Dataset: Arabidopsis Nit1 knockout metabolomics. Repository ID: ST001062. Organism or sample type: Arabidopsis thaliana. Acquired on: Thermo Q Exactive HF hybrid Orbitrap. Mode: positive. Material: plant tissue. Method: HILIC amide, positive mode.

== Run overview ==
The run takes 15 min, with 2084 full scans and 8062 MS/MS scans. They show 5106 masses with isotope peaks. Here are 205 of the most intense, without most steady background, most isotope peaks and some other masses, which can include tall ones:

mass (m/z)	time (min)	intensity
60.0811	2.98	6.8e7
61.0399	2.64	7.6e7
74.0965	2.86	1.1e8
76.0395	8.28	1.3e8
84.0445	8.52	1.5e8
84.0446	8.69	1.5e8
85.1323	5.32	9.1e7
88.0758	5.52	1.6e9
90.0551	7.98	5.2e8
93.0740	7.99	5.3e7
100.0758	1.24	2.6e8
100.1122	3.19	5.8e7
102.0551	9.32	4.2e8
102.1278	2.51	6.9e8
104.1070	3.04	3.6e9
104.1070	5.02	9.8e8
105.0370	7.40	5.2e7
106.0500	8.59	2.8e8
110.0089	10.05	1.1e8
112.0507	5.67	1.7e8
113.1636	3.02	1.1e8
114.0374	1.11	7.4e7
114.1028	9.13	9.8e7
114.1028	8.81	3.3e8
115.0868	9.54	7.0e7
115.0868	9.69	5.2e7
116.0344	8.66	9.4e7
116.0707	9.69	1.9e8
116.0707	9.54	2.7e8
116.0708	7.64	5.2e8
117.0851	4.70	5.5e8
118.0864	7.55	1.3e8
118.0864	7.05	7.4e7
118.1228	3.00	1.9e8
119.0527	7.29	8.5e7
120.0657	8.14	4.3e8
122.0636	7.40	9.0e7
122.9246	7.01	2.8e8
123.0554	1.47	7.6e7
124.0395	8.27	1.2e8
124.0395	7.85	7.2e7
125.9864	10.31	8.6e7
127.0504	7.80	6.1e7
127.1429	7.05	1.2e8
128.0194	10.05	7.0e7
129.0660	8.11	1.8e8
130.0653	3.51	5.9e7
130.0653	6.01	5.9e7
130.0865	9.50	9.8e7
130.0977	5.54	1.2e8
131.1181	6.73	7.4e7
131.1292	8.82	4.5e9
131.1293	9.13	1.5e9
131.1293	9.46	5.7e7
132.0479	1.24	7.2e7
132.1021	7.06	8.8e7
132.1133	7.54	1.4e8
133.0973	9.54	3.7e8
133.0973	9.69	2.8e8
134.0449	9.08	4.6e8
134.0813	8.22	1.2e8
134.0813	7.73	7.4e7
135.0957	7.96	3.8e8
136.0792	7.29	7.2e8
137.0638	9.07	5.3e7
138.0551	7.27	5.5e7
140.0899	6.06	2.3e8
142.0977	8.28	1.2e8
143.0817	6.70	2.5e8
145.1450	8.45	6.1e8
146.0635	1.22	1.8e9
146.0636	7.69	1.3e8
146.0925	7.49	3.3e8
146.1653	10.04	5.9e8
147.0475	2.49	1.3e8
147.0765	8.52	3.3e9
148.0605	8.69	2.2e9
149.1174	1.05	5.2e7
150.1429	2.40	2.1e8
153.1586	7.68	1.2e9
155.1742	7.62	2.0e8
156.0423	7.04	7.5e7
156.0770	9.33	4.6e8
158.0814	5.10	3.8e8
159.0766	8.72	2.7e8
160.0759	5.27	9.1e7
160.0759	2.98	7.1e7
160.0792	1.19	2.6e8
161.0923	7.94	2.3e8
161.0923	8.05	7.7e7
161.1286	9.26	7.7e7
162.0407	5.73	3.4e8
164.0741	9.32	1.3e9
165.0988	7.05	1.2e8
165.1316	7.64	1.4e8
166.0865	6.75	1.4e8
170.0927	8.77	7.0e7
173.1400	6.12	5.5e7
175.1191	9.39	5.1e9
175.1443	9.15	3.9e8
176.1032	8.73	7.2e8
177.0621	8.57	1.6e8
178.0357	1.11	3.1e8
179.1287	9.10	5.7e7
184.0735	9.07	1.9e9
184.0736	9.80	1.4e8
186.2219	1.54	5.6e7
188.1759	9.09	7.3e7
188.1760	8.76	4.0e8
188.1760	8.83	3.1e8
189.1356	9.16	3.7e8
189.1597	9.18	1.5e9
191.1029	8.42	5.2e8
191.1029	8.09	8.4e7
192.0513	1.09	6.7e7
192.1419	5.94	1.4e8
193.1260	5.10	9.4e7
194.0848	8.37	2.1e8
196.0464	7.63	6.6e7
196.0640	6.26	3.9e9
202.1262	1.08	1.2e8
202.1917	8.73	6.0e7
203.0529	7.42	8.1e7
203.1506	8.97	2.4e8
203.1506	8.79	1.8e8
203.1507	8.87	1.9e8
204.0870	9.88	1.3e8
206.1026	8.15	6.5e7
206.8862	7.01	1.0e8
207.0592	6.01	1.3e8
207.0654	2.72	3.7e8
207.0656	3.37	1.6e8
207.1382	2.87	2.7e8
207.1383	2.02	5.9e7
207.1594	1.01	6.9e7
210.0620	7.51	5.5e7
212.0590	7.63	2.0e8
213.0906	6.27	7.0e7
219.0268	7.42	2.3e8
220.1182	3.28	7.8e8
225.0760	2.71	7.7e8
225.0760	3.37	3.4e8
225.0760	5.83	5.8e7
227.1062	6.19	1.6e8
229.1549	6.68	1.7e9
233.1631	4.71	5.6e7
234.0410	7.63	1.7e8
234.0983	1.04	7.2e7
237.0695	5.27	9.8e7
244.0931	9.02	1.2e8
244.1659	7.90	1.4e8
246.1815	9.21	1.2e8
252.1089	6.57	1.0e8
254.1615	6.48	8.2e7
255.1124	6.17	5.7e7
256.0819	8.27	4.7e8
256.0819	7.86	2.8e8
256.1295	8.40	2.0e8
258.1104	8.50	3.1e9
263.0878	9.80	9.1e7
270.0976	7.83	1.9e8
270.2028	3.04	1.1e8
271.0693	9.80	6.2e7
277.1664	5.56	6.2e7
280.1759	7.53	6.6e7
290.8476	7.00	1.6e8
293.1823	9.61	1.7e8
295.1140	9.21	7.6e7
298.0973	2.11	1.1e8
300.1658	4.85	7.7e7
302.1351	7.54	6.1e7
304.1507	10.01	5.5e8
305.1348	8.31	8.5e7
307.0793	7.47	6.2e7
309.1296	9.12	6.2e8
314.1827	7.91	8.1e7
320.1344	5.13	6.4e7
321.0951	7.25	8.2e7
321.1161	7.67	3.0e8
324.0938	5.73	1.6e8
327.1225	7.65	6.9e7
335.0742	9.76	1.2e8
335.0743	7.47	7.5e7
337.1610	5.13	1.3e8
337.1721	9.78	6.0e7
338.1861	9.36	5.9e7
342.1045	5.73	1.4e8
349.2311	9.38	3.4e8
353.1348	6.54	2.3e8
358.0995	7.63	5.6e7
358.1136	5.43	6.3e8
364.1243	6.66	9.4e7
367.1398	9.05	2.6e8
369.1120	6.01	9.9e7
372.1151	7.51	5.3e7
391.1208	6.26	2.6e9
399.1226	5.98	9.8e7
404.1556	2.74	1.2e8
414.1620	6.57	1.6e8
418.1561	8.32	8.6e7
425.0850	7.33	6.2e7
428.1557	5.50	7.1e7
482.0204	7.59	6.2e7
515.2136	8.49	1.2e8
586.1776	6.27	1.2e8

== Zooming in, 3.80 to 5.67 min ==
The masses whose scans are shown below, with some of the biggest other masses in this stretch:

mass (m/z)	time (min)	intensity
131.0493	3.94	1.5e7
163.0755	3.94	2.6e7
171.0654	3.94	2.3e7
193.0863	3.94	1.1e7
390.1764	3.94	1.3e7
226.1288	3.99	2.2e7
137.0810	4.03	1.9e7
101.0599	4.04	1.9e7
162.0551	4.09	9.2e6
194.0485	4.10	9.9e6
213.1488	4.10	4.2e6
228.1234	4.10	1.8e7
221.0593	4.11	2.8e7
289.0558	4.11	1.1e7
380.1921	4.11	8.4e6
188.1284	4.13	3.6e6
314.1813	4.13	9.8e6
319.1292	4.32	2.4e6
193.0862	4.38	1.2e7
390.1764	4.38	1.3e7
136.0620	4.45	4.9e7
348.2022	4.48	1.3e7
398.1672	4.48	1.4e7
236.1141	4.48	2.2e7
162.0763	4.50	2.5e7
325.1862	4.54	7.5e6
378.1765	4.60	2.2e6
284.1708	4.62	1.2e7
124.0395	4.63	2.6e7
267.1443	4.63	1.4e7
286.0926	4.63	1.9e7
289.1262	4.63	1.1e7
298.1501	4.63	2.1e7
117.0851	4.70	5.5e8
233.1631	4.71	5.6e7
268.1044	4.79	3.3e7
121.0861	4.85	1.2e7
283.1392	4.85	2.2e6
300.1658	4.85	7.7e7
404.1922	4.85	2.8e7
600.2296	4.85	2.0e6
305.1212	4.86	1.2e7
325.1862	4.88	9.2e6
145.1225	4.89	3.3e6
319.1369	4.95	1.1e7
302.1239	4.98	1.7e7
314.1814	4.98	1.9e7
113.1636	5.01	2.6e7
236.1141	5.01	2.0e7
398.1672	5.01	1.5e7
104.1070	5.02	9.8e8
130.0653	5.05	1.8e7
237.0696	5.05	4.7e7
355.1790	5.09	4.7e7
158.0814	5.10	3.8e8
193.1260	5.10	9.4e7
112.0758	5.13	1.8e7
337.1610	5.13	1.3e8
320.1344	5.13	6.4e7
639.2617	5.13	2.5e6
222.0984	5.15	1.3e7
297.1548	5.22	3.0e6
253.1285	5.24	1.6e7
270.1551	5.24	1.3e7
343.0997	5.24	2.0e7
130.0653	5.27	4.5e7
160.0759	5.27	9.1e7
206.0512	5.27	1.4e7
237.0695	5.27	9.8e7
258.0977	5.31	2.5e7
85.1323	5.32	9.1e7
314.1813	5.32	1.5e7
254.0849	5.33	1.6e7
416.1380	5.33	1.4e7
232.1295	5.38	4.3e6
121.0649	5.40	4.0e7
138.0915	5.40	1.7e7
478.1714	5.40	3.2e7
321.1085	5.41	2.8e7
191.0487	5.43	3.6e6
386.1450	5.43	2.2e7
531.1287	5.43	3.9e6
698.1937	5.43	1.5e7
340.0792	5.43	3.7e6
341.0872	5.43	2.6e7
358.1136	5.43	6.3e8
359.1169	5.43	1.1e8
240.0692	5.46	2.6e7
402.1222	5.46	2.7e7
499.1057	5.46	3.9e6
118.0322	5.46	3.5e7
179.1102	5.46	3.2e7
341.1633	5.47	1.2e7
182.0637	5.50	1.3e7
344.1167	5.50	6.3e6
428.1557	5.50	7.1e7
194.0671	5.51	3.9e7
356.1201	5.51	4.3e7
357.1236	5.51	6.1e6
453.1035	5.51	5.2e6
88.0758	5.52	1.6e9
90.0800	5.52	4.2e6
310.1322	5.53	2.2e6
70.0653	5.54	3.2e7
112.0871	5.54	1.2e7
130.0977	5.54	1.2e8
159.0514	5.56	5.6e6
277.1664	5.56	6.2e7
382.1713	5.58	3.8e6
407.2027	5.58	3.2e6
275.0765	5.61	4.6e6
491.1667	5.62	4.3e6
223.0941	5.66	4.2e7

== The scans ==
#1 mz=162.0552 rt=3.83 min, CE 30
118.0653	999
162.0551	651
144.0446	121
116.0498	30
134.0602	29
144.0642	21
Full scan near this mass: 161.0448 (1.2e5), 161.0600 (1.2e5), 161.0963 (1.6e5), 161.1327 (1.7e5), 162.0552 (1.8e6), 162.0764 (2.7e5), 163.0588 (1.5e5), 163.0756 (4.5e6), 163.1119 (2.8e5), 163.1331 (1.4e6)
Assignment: [M+H]+ of Indole-3-carboxylic acid (C9H7NO2); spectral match. O=C(O)c1c[nH]c2ccccc12. Class: Organoheterocyclic compounds / Indoles and derivatives.
Assigned peaks: m/z 116.0498 C8H6N+ (CH2O2 lost); m/z 118.0653 C8H8N+ (CO2 lost); m/z 134.0602 C8H8NO+ (CO lost); m/z 144.0446 C9H6NO+ (H2O lost); m/z 162.0551 C9H8NO2+ precursor

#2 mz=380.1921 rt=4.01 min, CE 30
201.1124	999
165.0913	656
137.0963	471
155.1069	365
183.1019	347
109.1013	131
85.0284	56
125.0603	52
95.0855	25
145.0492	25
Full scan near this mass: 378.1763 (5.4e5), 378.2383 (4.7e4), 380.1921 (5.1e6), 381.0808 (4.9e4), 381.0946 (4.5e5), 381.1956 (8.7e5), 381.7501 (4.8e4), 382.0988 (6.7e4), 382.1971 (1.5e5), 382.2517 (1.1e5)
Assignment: C16H30NO9+; most likely C16H26O9 as [M+NH4]+. No structure assigned.
Assigned peaks: m/z 85.0284 C4H5O2+; m/z 109.1013 C8H13+; m/z 125.0603 C7H9O2+; m/z 137.0963 C9H13O+; m/z 155.1069 C9H15O2+; m/z 165.0913 C10H13O2+; m/z 183.1019 C10H15O3+; m/z 201.1124 C10H17O4+

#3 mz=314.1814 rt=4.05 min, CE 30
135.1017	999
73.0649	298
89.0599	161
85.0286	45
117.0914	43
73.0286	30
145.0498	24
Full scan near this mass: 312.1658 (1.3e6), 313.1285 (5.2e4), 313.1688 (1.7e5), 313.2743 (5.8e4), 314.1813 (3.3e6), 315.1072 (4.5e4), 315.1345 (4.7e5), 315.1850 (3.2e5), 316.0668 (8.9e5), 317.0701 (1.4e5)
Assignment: Ion formula C12H28NO8+; adduct and structure open. Class: Organooxygen compounds.
Assigned peaks: m/z 73.0649 C4H9O+; m/z 85.0286 C4H5O2+; m/z 89.0599 C4H9O2+; m/z 117.0914 C6H13O2+; m/z 135.1017 C6H15O3+

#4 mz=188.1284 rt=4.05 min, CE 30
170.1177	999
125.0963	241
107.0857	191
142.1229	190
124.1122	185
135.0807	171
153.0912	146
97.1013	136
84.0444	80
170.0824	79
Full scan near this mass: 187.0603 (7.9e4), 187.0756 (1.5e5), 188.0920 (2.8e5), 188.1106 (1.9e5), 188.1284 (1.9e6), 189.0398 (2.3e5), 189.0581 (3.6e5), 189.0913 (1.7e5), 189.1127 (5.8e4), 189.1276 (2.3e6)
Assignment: C9H18NO3+; most likely C9H17NO3 as [M+H]+. No structure assigned. Class: Fatty Acyls.
Assigned peaks: m/z 84.0444 C4H6NO+; m/z 97.1013 C7H13+ (C2H5NO3 lost); m/z 107.0857 C8H11+; m/z 124.1122 C8H14N+ (CH2O2 + H2O lost); m/z 125.0963 C8H13O+ (CH5NO2 lost); m/z 135.0807 C9H11O+ (2 H2O + NH3 lost); m/z 142.1229 C8H16NO+ (CH2O2 lost); m/z 153.0912 C9H13O2+ (H2O + NH3 lost); m/z 170.1177 C9H16NO2+ (H2O lost)
Chance of each structure for C9H17NO3 [M+H]+: 9-amino-9-oxononanoic acid, NC(=O)CCCCCCCC(=O)O, p=0.35; 8-amino-7-oxononanoic acid, CC(N)C(=O)CCCCCC(=O)O, p=0.07; 8-amino-2-methyl-8-oxooctanoic acid, CC(CCCCCC(N)=O)C(=O)O, p=0.05; not listed, p=0.53

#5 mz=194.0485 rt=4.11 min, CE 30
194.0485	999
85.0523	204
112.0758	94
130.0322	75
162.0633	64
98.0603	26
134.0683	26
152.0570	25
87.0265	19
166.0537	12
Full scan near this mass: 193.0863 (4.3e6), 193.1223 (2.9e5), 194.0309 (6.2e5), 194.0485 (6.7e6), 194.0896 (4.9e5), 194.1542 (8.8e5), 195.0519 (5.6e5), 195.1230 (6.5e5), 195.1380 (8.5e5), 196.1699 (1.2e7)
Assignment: Best ion formula, uncertain: C6H12NO4S+. Possibly formed in the source.
Assigned peaks: m/z 87.0265 C4H7S+; m/z 98.0603 C5H8NO+ (CH4O3S lost); m/z 112.0758 C6H10NO+ (H2O3S lost); m/z 130.0322 C5H8NOS+ (CH2O2 + H2O lost); m/z 166.0537 C5H12NO3S+ (CO lost); m/z 194.0485 C6H12NO4S+ precursor

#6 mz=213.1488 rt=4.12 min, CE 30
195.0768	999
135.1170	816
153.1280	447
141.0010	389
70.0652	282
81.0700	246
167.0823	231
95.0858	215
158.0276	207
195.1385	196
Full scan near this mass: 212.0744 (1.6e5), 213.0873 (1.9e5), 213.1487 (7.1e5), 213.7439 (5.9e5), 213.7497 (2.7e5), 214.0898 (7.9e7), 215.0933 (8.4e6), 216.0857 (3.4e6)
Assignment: Precursor loses H2O to 195.1385, C2H4O2 to 153.1280. Low-mass fragments fit 153.1280 C10H17O+, 135.1170 C10H15+, 95.0858 C7H11+, 81.0700 C6H9+.

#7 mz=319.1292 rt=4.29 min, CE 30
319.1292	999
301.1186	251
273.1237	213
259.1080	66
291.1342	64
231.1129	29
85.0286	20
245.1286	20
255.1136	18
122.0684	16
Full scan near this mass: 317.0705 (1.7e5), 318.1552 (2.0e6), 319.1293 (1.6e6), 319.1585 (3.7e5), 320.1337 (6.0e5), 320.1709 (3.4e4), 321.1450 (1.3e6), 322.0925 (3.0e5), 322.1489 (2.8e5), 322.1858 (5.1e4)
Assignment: C16H19N2O5+; most likely C16H18N2O5 as [M+H]+. No structure assigned.
Assigned peaks: m/z 85.0286 C4H5O2+; m/z 231.1129 C13H15N2O2+ (C3H4O3 lost); m/z 245.1286 C14H17N2O2+ (C2H2O3 lost); m/z 255.1136 C15H15N2O2+ (CH2O2 + H2O lost); m/z 259.1080 C14H15N2O3+ (C2H4O2 lost); m/z 273.1237 C15H17N2O3+ (CH2O2 lost); m/z 291.1342 C15H19N2O4+ (CO lost); m/z 301.1186 C16H17N2O4+ (H2O lost); m/z 319.1292 C16H19N2O5+ precursor

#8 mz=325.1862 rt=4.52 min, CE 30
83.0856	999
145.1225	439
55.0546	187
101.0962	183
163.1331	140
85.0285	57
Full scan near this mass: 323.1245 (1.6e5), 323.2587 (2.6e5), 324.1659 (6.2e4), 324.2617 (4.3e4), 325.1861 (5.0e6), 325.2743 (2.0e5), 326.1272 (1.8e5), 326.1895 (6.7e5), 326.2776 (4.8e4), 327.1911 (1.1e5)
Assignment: C14H29O8+; most likely C14H28O8 as [M+H]+. No structure assigned.
Assigned peaks: m/z 55.0546 C4H7+; m/z 83.0856 C6H11+; m/z 85.0285 C4H5O2+; m/z 101.0962 C6H13O+; m/z 145.1225 C8H17O2+; m/z 163.1331 C8H19O3+

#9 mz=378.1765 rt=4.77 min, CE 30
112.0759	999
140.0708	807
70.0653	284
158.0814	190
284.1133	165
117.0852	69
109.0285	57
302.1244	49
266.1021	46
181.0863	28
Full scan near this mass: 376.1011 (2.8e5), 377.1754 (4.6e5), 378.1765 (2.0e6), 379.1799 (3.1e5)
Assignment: Ion formula C16H28NO9+; adduct and structure open.
Assigned peaks: m/z 70.0653 C4H8N+; m/z 109.0285 C6H5O2+; m/z 112.0759 C6H10NO+; m/z 140.0708 C7H10NO2+; m/z 158.0814 C7H12NO3+; m/z 266.1021 C13H16NO5+; m/z 284.1133 C13H18NO6+; m/z 302.1244 C13H20NO7+ (C3H8O2 lost)

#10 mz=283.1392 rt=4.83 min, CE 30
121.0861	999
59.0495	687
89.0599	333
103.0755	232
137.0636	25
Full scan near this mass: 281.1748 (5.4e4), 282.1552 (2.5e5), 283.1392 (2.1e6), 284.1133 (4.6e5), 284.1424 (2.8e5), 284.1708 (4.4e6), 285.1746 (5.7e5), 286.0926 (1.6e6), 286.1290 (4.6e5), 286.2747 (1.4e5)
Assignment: C11H23O8+; most likely C11H22O8 as [M+H]+. No structure assigned.
Assigned peaks: m/z 59.0495 C3H7O+; m/z 89.0599 C4H9O2+; m/z 103.0755 C5H11O2+; m/z 121.0861 C5H13O3+

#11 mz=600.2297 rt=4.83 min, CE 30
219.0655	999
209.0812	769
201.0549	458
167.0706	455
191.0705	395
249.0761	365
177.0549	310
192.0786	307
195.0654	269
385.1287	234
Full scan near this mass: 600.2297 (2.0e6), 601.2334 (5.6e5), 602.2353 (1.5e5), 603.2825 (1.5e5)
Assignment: C27H38NO14+; most likely C27H34O14 as [M+NH4]+. No structure assigned.
Assigned peaks: m/z 167.0706 C9H11O3+; m/z 177.0549 C10H9O3+; m/z 191.0705 C11H11O3+; m/z 192.0786 C11H12O3+•; m/z 195.0654 C10H11O4+; m/z 201.0549 C12H9O3+; m/z 209.0812 C11H13O4+; m/z 219.0655 C12H11O4+; m/z 249.0761 C13H13O5+

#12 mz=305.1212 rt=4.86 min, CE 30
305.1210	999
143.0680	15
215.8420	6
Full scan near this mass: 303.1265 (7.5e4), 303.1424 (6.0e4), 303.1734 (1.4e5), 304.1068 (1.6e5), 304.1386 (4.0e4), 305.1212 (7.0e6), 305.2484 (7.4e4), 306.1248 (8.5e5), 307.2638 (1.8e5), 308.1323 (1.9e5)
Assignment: Appears at about the same time as scan 10, and the two masses fit one molecule, C11H22O8, as [M+H]+ there and [M+Na]+ here. The ion is then C11H22NaO8+.
Assigned peaks: m/z 143.0680 C5H12NaO3+; m/z 305.1210 C11H22NaO8+ precursor

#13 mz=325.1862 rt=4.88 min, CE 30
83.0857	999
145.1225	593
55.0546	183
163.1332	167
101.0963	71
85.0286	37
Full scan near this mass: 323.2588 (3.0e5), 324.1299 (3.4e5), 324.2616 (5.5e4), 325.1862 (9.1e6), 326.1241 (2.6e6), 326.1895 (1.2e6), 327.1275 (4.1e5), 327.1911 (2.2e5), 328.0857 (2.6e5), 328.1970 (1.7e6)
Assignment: C14H29O8+; most likely C14H28O8 as [M+H]+. No structure assigned.
Assigned peaks: m/z 55.0546 C4H7+; m/z 83.0857 C6H11+; m/z 101.0963 C6H13O+; m/z 145.1225 C8H17O2+; m/z 163.1332 C8H19O3+

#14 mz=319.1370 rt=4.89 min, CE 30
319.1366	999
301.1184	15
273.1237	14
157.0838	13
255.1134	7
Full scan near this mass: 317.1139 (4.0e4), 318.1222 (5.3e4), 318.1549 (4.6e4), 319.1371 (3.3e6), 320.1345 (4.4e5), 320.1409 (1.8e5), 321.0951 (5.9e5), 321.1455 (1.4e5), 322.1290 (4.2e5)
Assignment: Ion formula C12H24NaO8+; adduct and structure open. This scan alone may not settle the call.

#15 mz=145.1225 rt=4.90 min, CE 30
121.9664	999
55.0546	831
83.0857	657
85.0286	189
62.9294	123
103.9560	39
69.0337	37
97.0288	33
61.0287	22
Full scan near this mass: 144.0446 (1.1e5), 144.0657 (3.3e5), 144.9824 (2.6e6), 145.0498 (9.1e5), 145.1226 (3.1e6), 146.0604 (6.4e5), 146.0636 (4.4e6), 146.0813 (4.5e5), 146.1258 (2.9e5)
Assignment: Elutes with scan 13, whose fragments include this mass, so it may be a piece formed before the scan. Without that clue: Best ion formula, uncertain: C8H17O2+. The spectrum may be mixed.
Assigned peaks: m/z 55.0546 C4H7+ (C4H10O2 lost); m/z 83.0857 C6H11+ (C2H6O2 lost)

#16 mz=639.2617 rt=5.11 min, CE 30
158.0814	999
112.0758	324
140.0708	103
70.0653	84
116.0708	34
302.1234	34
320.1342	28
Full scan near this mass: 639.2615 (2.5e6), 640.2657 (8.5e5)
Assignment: C26H43N2O16+; most likely C13H21NO8 as [2M+H]+. No structure assigned. Class: Carboxylic acids and derivatives. This ion alone may not settle the call.
Assigned peaks: m/z 70.0653 C4H8N+; m/z 112.0758 C6H10NO+; m/z 140.0708 C7H10NO2+; m/z 158.0814 C7H12NO3+

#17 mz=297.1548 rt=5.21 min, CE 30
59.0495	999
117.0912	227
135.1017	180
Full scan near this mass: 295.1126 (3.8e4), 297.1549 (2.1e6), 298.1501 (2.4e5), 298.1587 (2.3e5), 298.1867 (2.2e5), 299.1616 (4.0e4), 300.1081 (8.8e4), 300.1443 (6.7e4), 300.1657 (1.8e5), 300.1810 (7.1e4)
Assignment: C12H25O8+; most likely C12H24O8 as [M+H]+. No structure assigned. Class: Organooxygen compounds.
Assigned peaks: m/z 59.0495 C3H7O+; m/z 117.0912 C6H13O2+; m/z 135.1017 C6H15O3+

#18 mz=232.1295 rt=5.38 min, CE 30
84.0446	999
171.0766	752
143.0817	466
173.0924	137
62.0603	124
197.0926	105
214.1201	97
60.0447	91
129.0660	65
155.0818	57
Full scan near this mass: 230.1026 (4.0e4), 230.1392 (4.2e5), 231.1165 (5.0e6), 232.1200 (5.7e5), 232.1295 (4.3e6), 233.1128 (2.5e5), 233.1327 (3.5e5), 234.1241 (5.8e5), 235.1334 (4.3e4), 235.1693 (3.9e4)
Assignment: C9H18N3O4+; most likely C9H17N3O4 as [M+H]+. No structure assigned. Class: Carboxylic acids and derivatives.
Assigned peaks: m/z 60.0447 C2H6NO+; m/z 62.0603 C2H8NO+; m/z 84.0446 C4H6NO+; m/z 129.0660 C5H9N2O2+; m/z 143.0817 C6H11N2O2+ (C3H7NO2 lost); m/z 155.0818 C7H11N2O2+ (C2H7NO2 lost); m/z 171.0766 C7H11N2O3+ (C2H7NO lost); m/z 173.0924 C7H13N2O3+ (C2H5NO lost); m/z 197.0926 C9H13N2O3+ (H2O + NH3 lost)

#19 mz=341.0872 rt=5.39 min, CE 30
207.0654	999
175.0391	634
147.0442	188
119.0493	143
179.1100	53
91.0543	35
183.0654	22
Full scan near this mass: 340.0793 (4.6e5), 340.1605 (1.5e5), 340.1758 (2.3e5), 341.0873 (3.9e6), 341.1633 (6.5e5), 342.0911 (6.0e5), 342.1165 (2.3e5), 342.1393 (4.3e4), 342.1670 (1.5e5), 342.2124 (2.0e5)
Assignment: C15H16O9, [M+H]+: Sinapoyl malate or an isomer (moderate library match). COc1cc(C=CC(=O)OC(CC(=O)O)C(=O)O)cc(OC)c1O.
Assigned peaks: m/z 91.0543 C7H7+; m/z 119.0493 C8H7O+; m/z 147.0442 C9H7O2+; m/z 175.0391 C10H7O3+; m/z 207.0654 C11H11O4+

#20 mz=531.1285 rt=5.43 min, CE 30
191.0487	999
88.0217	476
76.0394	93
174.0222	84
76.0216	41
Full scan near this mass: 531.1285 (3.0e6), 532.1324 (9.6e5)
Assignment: Low-mass fragments fit 76.0394 C2H6NO2+. Tentative formulas, best first: C21H27N2O12S+ 0.17.

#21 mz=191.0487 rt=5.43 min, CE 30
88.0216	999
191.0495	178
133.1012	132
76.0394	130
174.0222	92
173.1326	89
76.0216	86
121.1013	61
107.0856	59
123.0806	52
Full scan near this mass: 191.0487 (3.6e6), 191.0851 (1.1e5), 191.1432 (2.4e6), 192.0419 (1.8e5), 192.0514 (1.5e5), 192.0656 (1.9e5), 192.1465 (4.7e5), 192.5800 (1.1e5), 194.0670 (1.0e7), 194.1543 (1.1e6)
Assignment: C6H11N2O3S+; most likely C6H10N2O3S as [M+H]+. No structure assigned. This spectrum alone may not be enough to confirm it.
Assigned peaks: m/z 76.0216 C2H6NS+; m/z 76.0394 C2H6NO2+; m/z 88.0216 C3H6NS+; m/z 174.0222 C6H8NO3S+ (NH3 lost); m/z 191.0495 C6H11N2O3S+ precursor
Chance of each structure for C6H10N2O3S [M+H]+: 2-[[(4R)-1,3-thiazolidine-4-carbonyl]amino]acetic acid, O=C(O)CNC(=O)C1CSCN1 (in silico), p=0.13; not listed, p=0.87

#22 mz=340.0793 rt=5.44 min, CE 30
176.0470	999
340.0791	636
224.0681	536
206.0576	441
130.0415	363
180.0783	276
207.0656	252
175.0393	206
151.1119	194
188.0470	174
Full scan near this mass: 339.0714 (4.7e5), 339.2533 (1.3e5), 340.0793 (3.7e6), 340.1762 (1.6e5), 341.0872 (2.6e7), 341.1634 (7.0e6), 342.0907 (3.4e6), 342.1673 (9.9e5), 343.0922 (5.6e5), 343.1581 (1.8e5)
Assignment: Best ion formula, uncertain: C13H19KNO7+. This ion alone may not settle the call.
Assigned peaks: m/z 130.0415 C9H6O+•; m/z 151.1119 C10H15O+; m/z 175.0393 C10H7O3+; m/z 176.0470 C8H11KNO+; m/z 180.0783 C8H15KNO+; m/z 188.0470 C9H11KNO+; m/z 206.0576 C9H13KNO2+; m/z 207.0656 C11H11O4+; m/z 224.0681 C9H15KNO3+; m/z 340.0791 C13H19KNO7+ precursor

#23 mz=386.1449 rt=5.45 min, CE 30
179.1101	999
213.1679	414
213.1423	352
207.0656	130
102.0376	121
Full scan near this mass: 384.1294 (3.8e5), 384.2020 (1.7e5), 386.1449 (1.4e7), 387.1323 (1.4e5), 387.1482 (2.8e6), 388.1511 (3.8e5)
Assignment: Ion formula C17H24NO9+; adduct and structure open. This scan alone may not settle the call. Much of the strong signal is not assigned to this ion.

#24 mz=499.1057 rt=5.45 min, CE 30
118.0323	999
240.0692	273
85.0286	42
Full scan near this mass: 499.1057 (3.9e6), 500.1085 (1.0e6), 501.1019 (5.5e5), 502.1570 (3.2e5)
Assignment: Best ion formula, uncertain: C17H27N2O11S2+.
Assigned peaks: m/z 85.0286 C4H5O2+; m/z 118.0323 C4H8NOS+; m/z 240.0692 C11H14NO3S+

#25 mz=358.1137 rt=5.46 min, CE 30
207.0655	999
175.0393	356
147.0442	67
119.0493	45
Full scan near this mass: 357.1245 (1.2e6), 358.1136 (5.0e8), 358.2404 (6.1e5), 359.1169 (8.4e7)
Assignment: Elutes with scan 19, and the two masses fit one molecule, C15H16O9, as [M+H]+ there and [M+NH4]+ here. Tentatively Sinapoyl malate, COc1cc(C=CC(=O)OC(CC(=O)O)C(=O)O)cc(OC)c1O (C15H16O9, [M+NH4]+).
Assigned peaks: m/z 119.0493 C8H7O+; m/z 147.0442 C9H7O2+; m/z 175.0393 C10H7O3+; m/z 207.0655 C11H11O4+
Chance of each structure for C15H16O9 [M+NH4]+: Sinapoyl malate, COc1cc(C=CC(=O)OC(CC(=O)O)C(=O)O)cc(OC)c1O, p=0.55; not listed, p=0.45

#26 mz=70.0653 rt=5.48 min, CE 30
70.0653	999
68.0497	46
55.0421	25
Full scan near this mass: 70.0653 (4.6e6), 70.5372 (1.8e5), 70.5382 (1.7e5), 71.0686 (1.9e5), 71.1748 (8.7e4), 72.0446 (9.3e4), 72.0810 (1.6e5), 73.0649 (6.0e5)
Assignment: Ion formula C4H8N+; adduct and structure open.

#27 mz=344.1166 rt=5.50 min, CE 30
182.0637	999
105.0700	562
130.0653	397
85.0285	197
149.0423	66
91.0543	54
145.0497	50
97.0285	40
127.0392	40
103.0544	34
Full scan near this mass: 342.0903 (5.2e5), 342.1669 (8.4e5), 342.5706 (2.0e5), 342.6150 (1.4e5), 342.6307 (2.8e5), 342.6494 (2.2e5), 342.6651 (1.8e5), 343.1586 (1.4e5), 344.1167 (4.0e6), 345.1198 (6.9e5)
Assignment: [M+H]+ of C15H21NO6S, probably Desulfogluconasturtiin, OCC1OC(SC(CCc2ccccc2)=NO)C(O)C(O)C1O. Class: Organooxygen compounds.
Assigned peaks: m/z 85.0285 C4H5O2+; m/z 91.0543 C7H7+ benzyl/tropylium; m/z 105.0700 C8H9+; m/z 130.0653 C9H8N+; m/z 145.0497 C6H9O4+; m/z 149.0423 C9H9S+; m/z 182.0637 C9H12NOS+
Chance of each structure for C15H21NO6S [M+H]+: Desulfogluconasturtiin, OCC1OC(SC(CCc2ccccc2)=NO)C(O)C(O)C1O, p=0.74; not listed, p=0.26

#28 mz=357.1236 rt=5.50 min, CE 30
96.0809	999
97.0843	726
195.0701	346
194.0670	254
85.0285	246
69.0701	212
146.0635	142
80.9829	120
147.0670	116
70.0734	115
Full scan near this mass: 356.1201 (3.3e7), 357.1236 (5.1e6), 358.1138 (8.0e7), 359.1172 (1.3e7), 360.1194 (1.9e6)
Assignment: Tentatively 5-Methylthiopentyldesulfoglucosinolate, CSCCCCCC(=NO)SC1OC(CO)C(O)C(O)C1O (C13H25NO6S2, [M+H]+). The selected precursor is its M+1 isotope peak.

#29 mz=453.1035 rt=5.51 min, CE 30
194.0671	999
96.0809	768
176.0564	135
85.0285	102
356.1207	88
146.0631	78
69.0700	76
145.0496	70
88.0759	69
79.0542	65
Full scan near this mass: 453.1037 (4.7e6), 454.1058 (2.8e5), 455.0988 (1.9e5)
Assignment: Tentatively 5-Methylthio-n-pentyl glucosinolate, CSCCCCCC(=NOS(=O)(=O)O)SC1OC(CO)C(O)C(O)C1O (C13H25NO9S3, [M+NH4]+). Class: Organooxygen compounds.
Assigned peaks: m/z 69.0700 C5H9+; m/z 79.0542 C6H7+; m/z 85.0285 C4H5O2+; m/z 88.0759 C4H10NO+; m/z 96.0809 C6H10N+; m/z 145.0496 C6H9O4+; m/z 146.0631 C6H12NOS+; m/z 356.1207 C13H26NO6S2+ (H3NO3S lost)
Chance of each structure for C13H25NO9S3 [M+NH4]+: 5-Methylthio-n-pentyl glucosinolate, CSCCCCCC(=NOS(=O)(=O)O)SC1OC(CO)C(O)C(O)C1O, p=0.66; not listed, p=0.34

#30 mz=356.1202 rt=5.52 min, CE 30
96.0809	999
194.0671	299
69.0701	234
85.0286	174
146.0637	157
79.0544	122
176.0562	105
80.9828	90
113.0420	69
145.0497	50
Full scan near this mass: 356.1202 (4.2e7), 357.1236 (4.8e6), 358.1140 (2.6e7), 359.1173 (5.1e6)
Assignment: [M+H]+ of C13H25NO6S2, probably 5-Methylthiopentyldesulfoglucosinolate, CSCCCCCC(=NO)SC1OC(CO)C(O)C(O)C1O.
Assigned peaks: m/z 69.0701 C5H9+; m/z 79.0544 C6H7+; m/z 85.0286 C4H5O2+; m/z 96.0809 C6H10N+; m/z 113.0420 C6H9S+; m/z 145.0497 C6H9O4+; m/z 146.0637 C6H12NOS+; m/z 176.0562 C7H14NS2+; m/z 194.0671 C7H16NOS2+
Chance of each structure for C13H25NO6S2 [M+H]+: 5-Methylthiopentyldesulfoglucosinolate, CSCCCCCC(=NO)SC1OC(CO)C(O)C(O)C1O, p=0.70; C[S+]([O-])CCCCCC(=N)SC1OC(CO)C(O)C(O)C1O, p=0.04; not listed, p=0.26

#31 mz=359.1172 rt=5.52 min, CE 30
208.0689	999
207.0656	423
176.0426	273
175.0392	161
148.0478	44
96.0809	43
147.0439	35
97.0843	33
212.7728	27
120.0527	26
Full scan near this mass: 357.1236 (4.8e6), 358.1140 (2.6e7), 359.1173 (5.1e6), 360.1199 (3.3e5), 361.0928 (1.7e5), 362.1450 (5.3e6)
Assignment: Ion formula C15H20NO9+; adduct and structure open. The selected precursor is its M+1 isotope peak.

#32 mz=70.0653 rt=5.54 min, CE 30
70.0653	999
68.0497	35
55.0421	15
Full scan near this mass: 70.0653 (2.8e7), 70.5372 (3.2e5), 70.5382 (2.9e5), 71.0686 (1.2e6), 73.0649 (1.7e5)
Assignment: Ion formula C4H8N+; adduct and structure open.

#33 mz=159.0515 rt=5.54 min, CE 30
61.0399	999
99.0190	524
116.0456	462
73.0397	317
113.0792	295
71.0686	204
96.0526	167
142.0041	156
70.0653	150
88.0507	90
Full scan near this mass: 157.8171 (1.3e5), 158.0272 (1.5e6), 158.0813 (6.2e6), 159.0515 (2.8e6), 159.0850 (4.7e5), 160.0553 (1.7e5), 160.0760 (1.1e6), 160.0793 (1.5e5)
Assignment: [M+H]+ of C4H6N4O3; a weak lead is Allantoin, NC(=O)NC1N=C(O)N=C1O or something close to it.
Assigned peaks: m/z 73.0397 C2H5N2O+ (C2H2N2O2 lost); m/z 99.0190 C3H3N2O2+ (CH4N2O lost); m/z 116.0456 C3H6N3O2+ (HNCO lost)
Chance of each structure for C4H6N4O3 [M+H]+: Allantoin, NC(=O)NC1N=C(O)N=C1O, p=0.50; (5-hydroxy-2-oxo-1H-imidazol-3-yl)urea, NC(=O)Nn1cc(O)[nH]c1=O, p=0.03; not listed, p=0.47

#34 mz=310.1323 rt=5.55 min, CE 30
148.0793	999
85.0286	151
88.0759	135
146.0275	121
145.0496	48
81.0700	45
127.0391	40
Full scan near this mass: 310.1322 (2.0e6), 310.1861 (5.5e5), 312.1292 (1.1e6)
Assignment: Best formula C12H23NO6S as [M+H]+; not identified further.
Assigned peaks: m/z 81.0700 C6H9+; m/z 85.0286 C4H5O2+; m/z 88.0759 C4H10NO+; m/z 145.0496 C6H9O4+; m/z 146.0275 C5H8NO2S+; m/z 148.0793 C6H14NOS+

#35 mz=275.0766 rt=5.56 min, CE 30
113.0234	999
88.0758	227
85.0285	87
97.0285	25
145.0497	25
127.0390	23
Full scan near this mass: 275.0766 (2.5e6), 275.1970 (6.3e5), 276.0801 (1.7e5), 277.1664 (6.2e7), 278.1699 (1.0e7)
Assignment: [M+H]+ of C11H14O8; a weak lead is Erigeroside, O=c1ccocc1OC1OC(CO)C(O)C(O)C1O or something close to it.
Assigned peaks: m/z 85.0285 C4H5O2+; m/z 113.0234 C5H5O3+

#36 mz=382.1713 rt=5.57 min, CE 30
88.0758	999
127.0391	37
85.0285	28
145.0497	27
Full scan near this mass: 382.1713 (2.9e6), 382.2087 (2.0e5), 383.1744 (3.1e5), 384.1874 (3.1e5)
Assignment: Best ion formula, uncertain: C15H28NO10+.
Assigned peaks: m/z 88.0758 C4H10NO+

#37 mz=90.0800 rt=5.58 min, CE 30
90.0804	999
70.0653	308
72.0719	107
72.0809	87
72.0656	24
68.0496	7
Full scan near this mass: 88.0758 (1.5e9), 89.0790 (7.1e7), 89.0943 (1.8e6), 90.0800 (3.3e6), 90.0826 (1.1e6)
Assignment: Not annotated.

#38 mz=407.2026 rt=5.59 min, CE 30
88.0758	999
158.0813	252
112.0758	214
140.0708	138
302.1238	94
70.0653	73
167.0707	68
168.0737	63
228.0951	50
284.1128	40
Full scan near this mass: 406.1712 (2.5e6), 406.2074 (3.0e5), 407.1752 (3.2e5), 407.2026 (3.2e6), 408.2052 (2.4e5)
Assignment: Best ion formula, uncertain: C17H31N2O9+. This ion alone may not settle the call.
Assigned peaks: m/z 70.0653 C4H8N+; m/z 88.0758 C4H10NO+; m/z 112.0758 C6H10NO+; m/z 140.0708 C7H10NO2+; m/z 158.0813 C7H12NO3+; m/z 167.0707 C9H11O3+; m/z 302.1238 C13H20NO7+

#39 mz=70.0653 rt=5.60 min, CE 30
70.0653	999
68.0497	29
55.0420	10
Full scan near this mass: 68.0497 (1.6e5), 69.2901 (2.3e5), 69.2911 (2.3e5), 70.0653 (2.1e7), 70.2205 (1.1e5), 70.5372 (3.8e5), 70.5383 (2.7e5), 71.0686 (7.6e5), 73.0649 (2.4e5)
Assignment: Ion formula C4H8N+; adduct and structure open.

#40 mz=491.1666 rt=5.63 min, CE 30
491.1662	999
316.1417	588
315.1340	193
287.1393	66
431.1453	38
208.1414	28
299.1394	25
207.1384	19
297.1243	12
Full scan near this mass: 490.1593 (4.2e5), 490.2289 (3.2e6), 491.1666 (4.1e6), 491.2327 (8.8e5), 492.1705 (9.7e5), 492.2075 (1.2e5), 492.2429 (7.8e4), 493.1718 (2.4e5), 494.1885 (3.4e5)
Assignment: Formula only (level 4): C23H26N2O10, [M+H]+.
Assigned peaks: m/z 287.1393 C16H19N2O3+; m/z 299.1394 C17H19N2O3+; m/z 315.1340 C17H19N2O4+; m/z 316.1417 C17H20N2O4+•; m/z 431.1453 C21H23N2O8+ (C2H4O2 lost); m/z 491.1662 C23H27N2O10+ precursor

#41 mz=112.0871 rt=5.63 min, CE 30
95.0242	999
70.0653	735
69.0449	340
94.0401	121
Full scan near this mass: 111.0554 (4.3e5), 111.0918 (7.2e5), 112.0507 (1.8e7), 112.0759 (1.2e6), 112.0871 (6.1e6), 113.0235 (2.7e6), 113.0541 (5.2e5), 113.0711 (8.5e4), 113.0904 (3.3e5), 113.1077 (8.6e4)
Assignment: C5H10N3+; most likely C5H9N3 as [M+H]+. No structure assigned. The spectrum may be mixed.

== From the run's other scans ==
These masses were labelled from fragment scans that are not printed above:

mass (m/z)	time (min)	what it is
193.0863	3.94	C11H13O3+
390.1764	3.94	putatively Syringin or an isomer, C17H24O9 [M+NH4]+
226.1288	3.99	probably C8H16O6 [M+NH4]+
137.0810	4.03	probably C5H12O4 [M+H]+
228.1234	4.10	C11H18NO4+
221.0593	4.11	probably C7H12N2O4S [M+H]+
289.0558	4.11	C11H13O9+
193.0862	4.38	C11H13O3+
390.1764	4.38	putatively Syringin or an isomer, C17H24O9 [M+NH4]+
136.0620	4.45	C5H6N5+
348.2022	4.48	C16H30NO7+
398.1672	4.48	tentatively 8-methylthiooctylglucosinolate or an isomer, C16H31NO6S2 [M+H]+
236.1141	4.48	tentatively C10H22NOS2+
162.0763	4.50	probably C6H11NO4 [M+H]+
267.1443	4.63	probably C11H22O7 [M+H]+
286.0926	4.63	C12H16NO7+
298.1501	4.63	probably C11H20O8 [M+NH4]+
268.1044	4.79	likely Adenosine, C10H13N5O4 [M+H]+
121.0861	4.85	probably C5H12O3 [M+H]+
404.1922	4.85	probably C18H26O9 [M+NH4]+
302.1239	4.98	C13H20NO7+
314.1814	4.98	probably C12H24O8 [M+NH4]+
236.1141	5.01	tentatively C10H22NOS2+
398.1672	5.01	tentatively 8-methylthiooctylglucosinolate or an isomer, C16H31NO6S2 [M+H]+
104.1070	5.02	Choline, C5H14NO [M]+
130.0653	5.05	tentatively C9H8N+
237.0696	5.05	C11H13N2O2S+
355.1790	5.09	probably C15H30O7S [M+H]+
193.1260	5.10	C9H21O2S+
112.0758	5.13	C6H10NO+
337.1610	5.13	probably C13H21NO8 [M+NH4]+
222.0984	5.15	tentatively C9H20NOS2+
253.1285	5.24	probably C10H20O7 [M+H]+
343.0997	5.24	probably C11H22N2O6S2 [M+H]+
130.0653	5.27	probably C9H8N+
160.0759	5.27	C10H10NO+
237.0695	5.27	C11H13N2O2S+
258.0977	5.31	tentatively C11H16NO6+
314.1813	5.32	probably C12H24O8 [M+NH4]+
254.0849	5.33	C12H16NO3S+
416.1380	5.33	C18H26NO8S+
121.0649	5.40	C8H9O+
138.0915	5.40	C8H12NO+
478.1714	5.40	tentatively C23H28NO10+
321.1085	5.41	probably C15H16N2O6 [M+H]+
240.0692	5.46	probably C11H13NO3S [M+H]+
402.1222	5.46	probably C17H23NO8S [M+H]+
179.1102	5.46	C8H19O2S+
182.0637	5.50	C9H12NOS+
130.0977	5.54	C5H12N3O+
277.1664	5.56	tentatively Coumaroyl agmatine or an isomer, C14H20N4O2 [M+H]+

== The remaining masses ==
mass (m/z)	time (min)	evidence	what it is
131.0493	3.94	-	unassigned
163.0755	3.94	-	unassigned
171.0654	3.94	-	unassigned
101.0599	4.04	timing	probably [M+H-2H2O]+ of the molecule that gives 137.0810 (C5H12O4)
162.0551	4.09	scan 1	putatively Indole-3-carboxylic acid, C9H7NO2 [M+H]+
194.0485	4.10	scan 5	tentatively C6H12NO4S+
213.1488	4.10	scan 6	unassigned
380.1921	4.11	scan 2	probably C16H26O9 [M+NH4]+
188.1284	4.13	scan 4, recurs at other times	probably C9H17NO3 [M+H]+ (perhaps background, or a peak's tail)
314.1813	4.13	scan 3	C12H28NO8+
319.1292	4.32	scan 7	probably C16H18N2O5 [M+H]+
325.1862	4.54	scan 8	probably C14H28O8 [M+H]+
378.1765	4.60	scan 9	C16H28NO9+
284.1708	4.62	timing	probably [M+NH4]+ of the molecule that gives 267.1443 (C11H22O7)
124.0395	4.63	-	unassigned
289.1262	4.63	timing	probably [M+Na]+ of the molecule that gives 267.1443 (C11H22O7)
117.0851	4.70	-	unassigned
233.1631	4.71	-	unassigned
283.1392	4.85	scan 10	probably C11H22O8 [M+H]+
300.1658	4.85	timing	probably [M+NH4]+ of the molecule that gives 283.1392 (C11H22O8)
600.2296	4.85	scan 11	probably C27H34O14 [M+NH4]+
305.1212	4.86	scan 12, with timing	probably [M+Na]+ of the molecule that gives 283.1392 (C11H22O8)
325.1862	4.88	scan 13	probably C14H28O8 [M+H]+
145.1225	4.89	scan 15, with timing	C8H17O2+, probably an in-source fragment of the molecule that gives 325.1862 (C14H28O8)
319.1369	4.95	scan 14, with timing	probably [M+Na]+ of the molecule that gives 314.1814 (C12H24O8)
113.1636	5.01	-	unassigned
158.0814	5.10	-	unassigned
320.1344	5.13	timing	probably [M+H]+ of the molecule that gives 337.1610 (C13H21NO8)
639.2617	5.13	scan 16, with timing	probably [2M+H]+ of the molecule that gives 337.1610 (C13H21NO8)
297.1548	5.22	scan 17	probably C12H24O8 [M+H]+
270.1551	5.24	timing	probably [M+NH4]+ of the molecule that gives 253.1285 (C10H20O7)
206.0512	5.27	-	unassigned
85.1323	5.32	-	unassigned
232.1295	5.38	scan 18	probably C9H17N3O4 [M+H]+
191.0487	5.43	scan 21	probably C6H10N2O3S [M+H]+
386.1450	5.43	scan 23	probably C17H24NO9+ (the spectrum may be mixed)
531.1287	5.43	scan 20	unassigned
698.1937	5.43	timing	probably [2M+NH4]+ of the molecule that gives 358.1136 (tentatively Sinapoyl malate)
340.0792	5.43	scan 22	tentatively C13H19KNO7+
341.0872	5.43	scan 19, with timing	probably [M+H]+ of the molecule that gives 358.1136 (tentatively Sinapoyl malate)
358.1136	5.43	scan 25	tentatively Sinapoyl malate, C15H16O9 [M+NH4]+
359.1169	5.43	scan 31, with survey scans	probably an isotope peak of 358.1136
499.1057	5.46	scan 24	tentatively C17H27N2O11S2+
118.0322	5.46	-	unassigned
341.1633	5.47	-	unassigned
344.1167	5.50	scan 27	likely Desulfogluconasturtiin, C15H21NO6S [M+H]+
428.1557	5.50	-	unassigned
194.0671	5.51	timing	probably an in-source fragment of the molecule that gives 356.1201 (likely 5-Methylthiopentyldesulfoglucosinolate)
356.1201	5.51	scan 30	likely 5-Methylthiopentyldesulfoglucosinolate, C13H25NO6S2 [M+H]+
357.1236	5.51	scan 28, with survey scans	probably an isotope peak of 356.1201
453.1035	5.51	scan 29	tentatively 5-Methylthio-n-pentyl glucosinolate, C13H25NO9S3 [M+NH4]+
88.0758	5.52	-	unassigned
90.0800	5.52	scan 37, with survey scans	probably an isotope peak of 88.0758
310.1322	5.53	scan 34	probably C12H23NO6S [M+H]+
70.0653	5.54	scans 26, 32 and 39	probably C4H8N+
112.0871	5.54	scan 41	probably C5H9N3 [M+H]+ (the spectrum may be mixed)
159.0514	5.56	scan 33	tentatively Allantoin or an isomer, C4H6N4O3 [M+H]+
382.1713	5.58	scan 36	tentatively C15H28NO10+
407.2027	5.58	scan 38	tentatively C17H31N2O9+
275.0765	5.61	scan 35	tentatively Erigeroside or an isomer, C11H14O8 [M+H]+
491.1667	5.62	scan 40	probably C23H26N2O10 [M+H]+
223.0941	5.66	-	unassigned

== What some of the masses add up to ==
- At 4.03 min, 2 masses probably come from one molecule, C5H12O4: 137.0810 [M+H]+ and 101.0599 [M+H-2H2O]+.
- At 4.63 min, 3 masses probably come from one molecule, C11H22O7: 267.1443 [M+H]+, 289.1262 [M+Na]+ and 284.1708 [M+NH4]+.
- At 4.85 min, 3 masses probably come from one molecule, C11H22O8: 283.1392 [M+H]+, 305.1212 [M+Na]+ and 300.1658 [M+NH4]+.
- At 4.88 min, 2 masses probably come from one molecule, C14H28O8: 325.1862 [M+H]+ and 145.1225 fragment.
- At 4.98 min, 2 masses probably come from one molecule, C12H24O8: 314.1814 [M+NH4]+ and 319.1369 [M+Na]+.
- At 5.13 min, 3 masses probably come from one molecule, C13H21NO8: 337.1610 [M+NH4]+, 320.1344 [M+H]+ and 639.2617 [2M+H]+.
- At 5.24 min, 2 masses probably come from one molecule, C10H20O7: 253.1285 [M+H]+ and 270.1551 [M+NH4]+.
- At 5.43 min, 3 masses probably come from one molecule, tentatively Sinapoyl malate (C15H16O9): 358.1136 [M+NH4]+, 341.0872 [M+H]+ and 698.1937 [2M+NH4]+.
- At 5.51 min, 2 masses probably come from one molecule, likely 5-Methylthiopentyldesulfoglucosinolate (C13H25NO6S2): 356.1201 [M+H]+ and 194.0671 fragment.